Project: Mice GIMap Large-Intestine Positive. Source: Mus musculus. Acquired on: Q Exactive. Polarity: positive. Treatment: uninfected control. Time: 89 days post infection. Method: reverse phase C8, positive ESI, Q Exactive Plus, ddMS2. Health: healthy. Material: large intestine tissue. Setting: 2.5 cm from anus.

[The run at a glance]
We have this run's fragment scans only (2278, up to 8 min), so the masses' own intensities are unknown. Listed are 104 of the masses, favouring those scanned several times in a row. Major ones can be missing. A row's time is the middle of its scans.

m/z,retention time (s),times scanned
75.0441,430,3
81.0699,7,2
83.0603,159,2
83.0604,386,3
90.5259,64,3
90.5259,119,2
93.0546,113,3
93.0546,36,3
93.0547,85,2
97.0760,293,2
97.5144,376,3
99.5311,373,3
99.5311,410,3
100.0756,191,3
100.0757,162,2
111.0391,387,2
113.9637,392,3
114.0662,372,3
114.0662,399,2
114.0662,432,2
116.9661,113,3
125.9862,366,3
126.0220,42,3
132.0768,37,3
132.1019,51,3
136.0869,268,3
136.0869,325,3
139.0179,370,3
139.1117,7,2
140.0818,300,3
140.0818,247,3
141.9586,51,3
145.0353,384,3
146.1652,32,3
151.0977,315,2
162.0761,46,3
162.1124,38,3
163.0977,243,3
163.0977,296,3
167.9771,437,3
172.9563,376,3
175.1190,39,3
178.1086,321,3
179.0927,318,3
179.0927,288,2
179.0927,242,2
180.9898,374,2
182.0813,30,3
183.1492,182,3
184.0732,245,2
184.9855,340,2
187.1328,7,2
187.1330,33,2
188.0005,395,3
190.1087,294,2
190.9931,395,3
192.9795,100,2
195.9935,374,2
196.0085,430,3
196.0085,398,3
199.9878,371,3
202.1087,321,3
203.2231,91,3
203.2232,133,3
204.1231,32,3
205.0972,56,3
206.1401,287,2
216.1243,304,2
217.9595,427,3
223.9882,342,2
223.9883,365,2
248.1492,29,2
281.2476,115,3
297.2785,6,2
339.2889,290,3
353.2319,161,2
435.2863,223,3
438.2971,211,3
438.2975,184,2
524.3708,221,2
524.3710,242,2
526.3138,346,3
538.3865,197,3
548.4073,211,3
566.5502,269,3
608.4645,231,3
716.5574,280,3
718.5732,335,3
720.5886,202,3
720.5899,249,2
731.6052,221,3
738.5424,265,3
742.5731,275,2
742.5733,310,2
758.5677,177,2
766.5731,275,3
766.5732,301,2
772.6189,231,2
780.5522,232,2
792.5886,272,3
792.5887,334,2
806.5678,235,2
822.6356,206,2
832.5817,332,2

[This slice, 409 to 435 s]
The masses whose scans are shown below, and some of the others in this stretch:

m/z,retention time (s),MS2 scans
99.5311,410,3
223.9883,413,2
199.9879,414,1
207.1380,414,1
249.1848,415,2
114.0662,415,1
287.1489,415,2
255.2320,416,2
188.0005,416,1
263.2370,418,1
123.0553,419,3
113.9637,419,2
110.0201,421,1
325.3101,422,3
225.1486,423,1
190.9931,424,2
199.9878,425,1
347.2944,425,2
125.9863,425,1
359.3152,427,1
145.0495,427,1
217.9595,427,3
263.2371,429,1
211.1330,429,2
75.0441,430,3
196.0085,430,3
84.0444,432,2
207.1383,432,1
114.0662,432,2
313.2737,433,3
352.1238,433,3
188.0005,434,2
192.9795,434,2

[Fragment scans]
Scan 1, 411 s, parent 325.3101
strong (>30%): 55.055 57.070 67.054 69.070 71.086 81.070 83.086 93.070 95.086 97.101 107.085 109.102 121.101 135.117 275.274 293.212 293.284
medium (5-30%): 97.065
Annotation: Ion formula C21H41O2+; adduct and structure open. Estimated probability 0.95. Likely class: Fatty Acyls.
Assigned peaks: 293.284 = C20H37O+ (loss of CH4O) | 275.274 = C20H35+ | 135.117 = C10H15+ | 121.101 = C9H13+ | 109.102 = C8H13+ | 107.085 = C8H11+ | 97.101 = C7H13+ | 97.065 = C6H9O+ | 95.086 = C7H11+ | 93.070 = C7H9+ | 83.086 = C6H11+ | 81.070 = C6H9+ | 71.086 = C5H11+ | 69.070 = C5H9+ | 67.054 = C5H7+ | 57.070 = C4H9+ | 55.055 = C4H7+

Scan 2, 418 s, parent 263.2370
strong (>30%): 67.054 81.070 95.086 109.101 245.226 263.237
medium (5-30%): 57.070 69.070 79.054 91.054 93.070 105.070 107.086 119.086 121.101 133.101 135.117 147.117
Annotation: Ion formula C18H31O+; adduct and structure open. Estimated probability 1.00. Likely class: Fatty Acyls.
Assigned peaks: 263.237 = C18H31O+ (precursor) | 245.226 = C18H29+ (loss of H2O) | 147.117 = C11H15+ | 135.117 = C10H15+ | 133.101 = C10H13+ | 121.101 = C9H13+ | 119.086 = C9H11+ | 109.101 = C8H13+ | 107.086 = C8H11+ | 105.070 = C8H9+ | 95.086 = C7H11+ | 93.070 = C7H9+ | 91.054 = C7H7+ | 81.070 = C6H9+ | 79.054 = C6H7+ | 69.070 = C5H9+ | 67.054 = C5H7+ | 57.070 = C4H9+

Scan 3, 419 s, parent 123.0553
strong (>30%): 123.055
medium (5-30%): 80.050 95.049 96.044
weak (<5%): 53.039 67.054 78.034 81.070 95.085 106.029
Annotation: Tentative: Nicotinamide (C6H6N2O, [M+H]+), NC(=O)c1cccnc1, or a close isomer. Could also be Isonicotinamide (NC(=O)c1ccncc1). (Organoheterocyclic compounds > Pyridines and derivatives).
Assigned peaks: 123.055 = C6H7N2O+ (precursor) | 106.029 = C6H4NO+ (loss of NH3) | 96.044 = C5H6NO+ (loss of HCN) | 80.050 = C5H6N+ (loss of HNCO) | 78.034 = C5H4N+ (loss of CH3NO) | 53.039 = C4H5+ (loss of C2H2N2O)

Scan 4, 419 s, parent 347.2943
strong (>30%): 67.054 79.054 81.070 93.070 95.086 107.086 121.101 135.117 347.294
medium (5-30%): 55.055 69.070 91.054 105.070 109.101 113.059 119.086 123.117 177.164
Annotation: Ion formula C23H39O2+; adduct and structure open. Estimated probability 0.99.
Assigned peaks: 347.294 = C23H39O2+ (precursor) | 177.164 = C13H21+ | 135.117 = C10H15+ | 123.117 = C9H15+ | 121.101 = C9H13+ | 119.086 = C9H11+ | 113.059 = C6H9O2+ | 109.101 = C8H13+ | 107.086 = C8H11+ | 105.070 = C8H9+ | 95.086 = C7H11+ | 93.070 = C7H9+ | 91.054 = C7H7+ | 81.070 = C6H9+ | 79.054 = C6H7+ | 69.070 = C5H9+ | 67.054 = C5H7+ | 55.055 = C4H7+

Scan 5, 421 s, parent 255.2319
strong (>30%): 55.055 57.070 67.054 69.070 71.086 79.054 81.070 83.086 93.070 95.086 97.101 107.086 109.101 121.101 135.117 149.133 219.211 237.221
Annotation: Ion formula C16H31O2+; adduct and structure open. Estimated probability 1.00. Likely class: Fatty Acyls.
Assigned peaks: 237.221 = C16H29O+ (loss of H2O) | 219.211 = C16H27+ (loss of 2 H2O) | 135.117 = C10H15+ | 121.101 = C9H13+ | 109.101 = C8H13+ | 107.086 = C8H11+ | 97.101 = C7H13+ | 95.086 = C7H11+ | 93.070 = C7H9+ | 83.086 = C6H11+ | 81.070 = C6H9+ | 79.054 = C6H7+ | 71.086 = C5H11+ | 69.070 = C5H9+ | 67.054 = C5H7+ | 57.070 = C4H9+ | 55.055 = C4H7+

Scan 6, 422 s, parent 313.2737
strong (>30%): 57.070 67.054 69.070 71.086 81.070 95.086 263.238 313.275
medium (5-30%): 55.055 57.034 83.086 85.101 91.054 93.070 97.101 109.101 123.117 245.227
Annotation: Ion formula C19H37O3+; adduct and structure open. Estimated probability 1.00. Likely class: Glycerolipids.
Assigned peaks: 313.275 = C19H37O3+ (precursor) | 263.238 = C18H31O+ | 245.227 = C18H29+ | 123.117 = C9H15+ | 109.101 = C8H13+ | 97.101 = C7H13+ | 95.086 = C7H11+ | 93.070 = C7H9+ | 91.054 = C7H7+ | 85.101 = C6H13+ | 83.086 = C6H11+ | 81.070 = C6H9+ | 71.086 = C5H11+ | 69.070 = C5H9+ | 67.054 = C5H7+ | 57.070 = C4H9+ | 57.034 = C3H5O+ | 55.055 = C4H7+

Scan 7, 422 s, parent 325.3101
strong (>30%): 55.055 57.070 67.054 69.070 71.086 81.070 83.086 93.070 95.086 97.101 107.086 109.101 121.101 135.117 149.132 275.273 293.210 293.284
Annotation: Ion formula C21H41O2+; adduct and structure open. Estimated probability 0.95. Likely class: Fatty Acyls.
Assigned peaks: 293.284 = C20H37O+ (loss of CH4O) | 275.273 = C20H35+ | 149.132 = C11H17+ | 135.117 = C10H15+ | 121.101 = C9H13+ | 109.101 = C8H13+ | 107.086 = C8H11+ | 97.101 = C7H13+ | 95.086 = C7H11+ | 93.070 = C7H9+ | 83.086 = C6H11+ | 81.070 = C6H9+ | 71.086 = C5H11+ | 69.070 = C5H9+ | 67.054 = C5H7+ | 57.070 = C4H9+ | 55.055 = C4H7+

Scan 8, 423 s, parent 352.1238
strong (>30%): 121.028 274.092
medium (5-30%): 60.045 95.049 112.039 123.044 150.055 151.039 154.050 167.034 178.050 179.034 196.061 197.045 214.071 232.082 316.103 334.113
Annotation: Level 3: related to the [M+H]+ ion of Aceneuramic acid, CC(=O)NC(C(O)CC(=O)C(=O)O)C(O)C(O)C(O)CO, with +C2H2O (+42.0106 Da). (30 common, 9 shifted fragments) Formula C13H21NO10, [M+H]+. Likely change: an acetyl group added.
Assigned peaks: 334.113 = C13H20NO9+ (loss of H2O) | 316.103 = C13H18NO8+ (loss of 2 H2O) | 274.092 = C11H16NO7+ (loss of C2H6O3) | 232.082 = C9H14NO6+ | 214.071 = C9H12NO5+ | 179.034 = C9H7O4+ | 178.050 = C9H8NO3+ | 167.034 = C8H7O4+ | 154.050 = C7H8NO3+ | 151.039 = C8H7O3+ | 150.055 = C8H8NO2+ | 123.044 = C7H7O2+ | 121.028 = C7H5O2+ | 112.039 = C5H6NO2+ | 95.049 = C6H7O+ | 60.045 = C2H6NO+

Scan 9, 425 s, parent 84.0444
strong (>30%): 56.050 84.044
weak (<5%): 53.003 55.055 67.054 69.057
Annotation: Ion formula C4H6NO+; adduct and structure open. Possibly formed in the source. Estimated probability 0.99.
Assigned peaks: 84.044 = C4H6NO+ (precursor) | 56.050 = C3H6N+ (loss of CO)

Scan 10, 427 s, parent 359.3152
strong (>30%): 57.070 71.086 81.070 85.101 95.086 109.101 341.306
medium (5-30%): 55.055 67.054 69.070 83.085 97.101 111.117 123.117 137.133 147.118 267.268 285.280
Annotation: Ion C21H43O4+, likely [M+H]+ of C21H42O4; structure open. Estimated probability 1.00. Likely class: Glycerolipids.
Assigned peaks: 341.306 = C21H41O3+ (loss of H2O) | 285.280 = C18H37O2+ (loss of C3H6O2) | 267.268 = C18H35O+ (loss of C3H8O3) | 147.118 = C11H15+ | 137.133 = C10H17+ | 123.117 = C9H15+ | 111.117 = C8H15+ | 109.101 = C8H13+ | 97.101 = C7H13+ | 95.086 = C7H11+ | 85.101 = C6H13+ | 83.085 = C6H11+ | 81.070 = C6H9+ | 71.086 = C5H11+ | 69.070 = C5H9+ | 67.054 = C5H7+ | 57.070 = C4H9+ | 55.055 = C4H7+

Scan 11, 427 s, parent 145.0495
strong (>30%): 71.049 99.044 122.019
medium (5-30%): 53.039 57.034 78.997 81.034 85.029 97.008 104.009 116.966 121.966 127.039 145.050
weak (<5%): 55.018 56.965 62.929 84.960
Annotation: Ion formula C6H9O4+; adduct and structure open. Estimated probability 1.00.
Assigned peaks: 145.050 = C6H9O4+ (precursor) | 127.039 = C6H7O3+ (loss of H2O) | 99.044 = C5H7O2+ (loss of CH2O2) | 85.029 = C4H5O2+ (loss of C2H4O2) | 81.034 = C5H5O+ (loss of CH2O2 + H2O) | 71.049 = C4H7O+ (loss of C2H2O3) | 57.034 = C3H5O+ (loss of C3H4O3) | 55.018 = C3H3O+ (loss of C3H6O3) | 53.039 = C4H5+ (loss of C2H4O4)

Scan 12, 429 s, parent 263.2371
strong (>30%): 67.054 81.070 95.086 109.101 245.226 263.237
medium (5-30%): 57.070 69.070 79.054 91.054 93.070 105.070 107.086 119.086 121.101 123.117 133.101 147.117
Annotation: Ion formula C18H31O+; adduct and structure open. Estimated probability 1.00. Likely class: Fatty Acyls.
Assigned peaks: 263.237 = C18H31O+ (precursor) | 245.226 = C18H29+ (loss of H2O) | 147.117 = C11H15+ | 133.101 = C10H13+ | 123.117 = C9H15+ | 121.101 = C9H13+ | 119.086 = C9H11+ | 109.101 = C8H13+ | 107.086 = C8H11+ | 105.070 = C8H9+ | 95.086 = C7H11+ | 93.070 = C7H9+ | 91.054 = C7H7+ | 81.070 = C6H9+ | 79.054 = C6H7+ | 69.070 = C5H9+ | 67.054 = C5H7+ | 57.070 = C4H9+

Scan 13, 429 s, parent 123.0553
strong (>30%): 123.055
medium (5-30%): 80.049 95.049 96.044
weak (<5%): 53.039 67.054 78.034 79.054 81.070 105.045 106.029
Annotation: Level 3: C6H6N2O | [M+H]+ | Nicotinamide or isomer | NC(=O)c1cccnc1 The spectrum does not separate it from Isonicotinamide (NC(=O)c1ccncc1). Compound class: Pyridines and derivatives.
Assigned peaks: 123.055 = C6H7N2O+ (precursor) | 106.029 = C6H4NO+ (loss of NH3) | 105.045 = C6H5N2+ (loss of H2O) | 96.044 = C5H6NO+ (loss of HCN) | 80.049 = C5H6N+ (loss of HNCO) | 78.034 = C5H4N+ (loss of CH3NO) | 53.039 = C4H5+ (loss of C2H2N2O)

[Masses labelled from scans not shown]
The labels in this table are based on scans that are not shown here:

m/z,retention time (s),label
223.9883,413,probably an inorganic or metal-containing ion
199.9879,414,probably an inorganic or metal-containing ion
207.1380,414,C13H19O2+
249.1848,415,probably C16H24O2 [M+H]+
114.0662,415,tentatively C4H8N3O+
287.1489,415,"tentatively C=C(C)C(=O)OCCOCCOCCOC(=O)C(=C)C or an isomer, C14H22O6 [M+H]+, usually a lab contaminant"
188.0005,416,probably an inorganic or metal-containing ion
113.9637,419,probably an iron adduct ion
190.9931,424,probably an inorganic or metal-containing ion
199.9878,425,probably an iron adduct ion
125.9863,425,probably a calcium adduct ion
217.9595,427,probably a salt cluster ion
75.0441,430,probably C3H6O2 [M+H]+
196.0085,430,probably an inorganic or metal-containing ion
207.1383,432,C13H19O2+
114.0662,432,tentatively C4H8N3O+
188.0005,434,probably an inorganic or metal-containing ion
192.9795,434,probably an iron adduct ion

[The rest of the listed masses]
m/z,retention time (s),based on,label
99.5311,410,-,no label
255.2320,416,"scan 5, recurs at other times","C16H31O2+ (perhaps background, or a peak's tail)"
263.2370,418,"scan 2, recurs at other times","C18H31O+ (perhaps background, or a peak's tail)"
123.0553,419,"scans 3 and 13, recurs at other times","tentatively Nicotinamide or an isomer, C6H6N2O [M+H]+ (perhaps background, or a peak's tail)"
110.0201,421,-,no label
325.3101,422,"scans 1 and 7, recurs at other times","C21H41O2+ (perhaps background, or a peak's tail)"
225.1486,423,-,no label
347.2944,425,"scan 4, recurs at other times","C23H39O2+ (perhaps background, or a peak's tail)"
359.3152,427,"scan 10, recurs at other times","probably C21H42O4 [M+H]+ (perhaps background, or a peak's tail)"
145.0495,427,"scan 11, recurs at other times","C6H9O4+ (perhaps background, or a peak's tail)"
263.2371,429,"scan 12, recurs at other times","C18H31O+ (perhaps background, or a peak's tail)"
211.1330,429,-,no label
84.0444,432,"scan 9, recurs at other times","C4H6NO+ (perhaps background, or a peak's tail)"
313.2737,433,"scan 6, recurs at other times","C19H37O3+ (perhaps background, or a peak's tail)"
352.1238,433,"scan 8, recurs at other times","probably C13H21NO10 [M+H]+ (perhaps background, or a peak's tail)"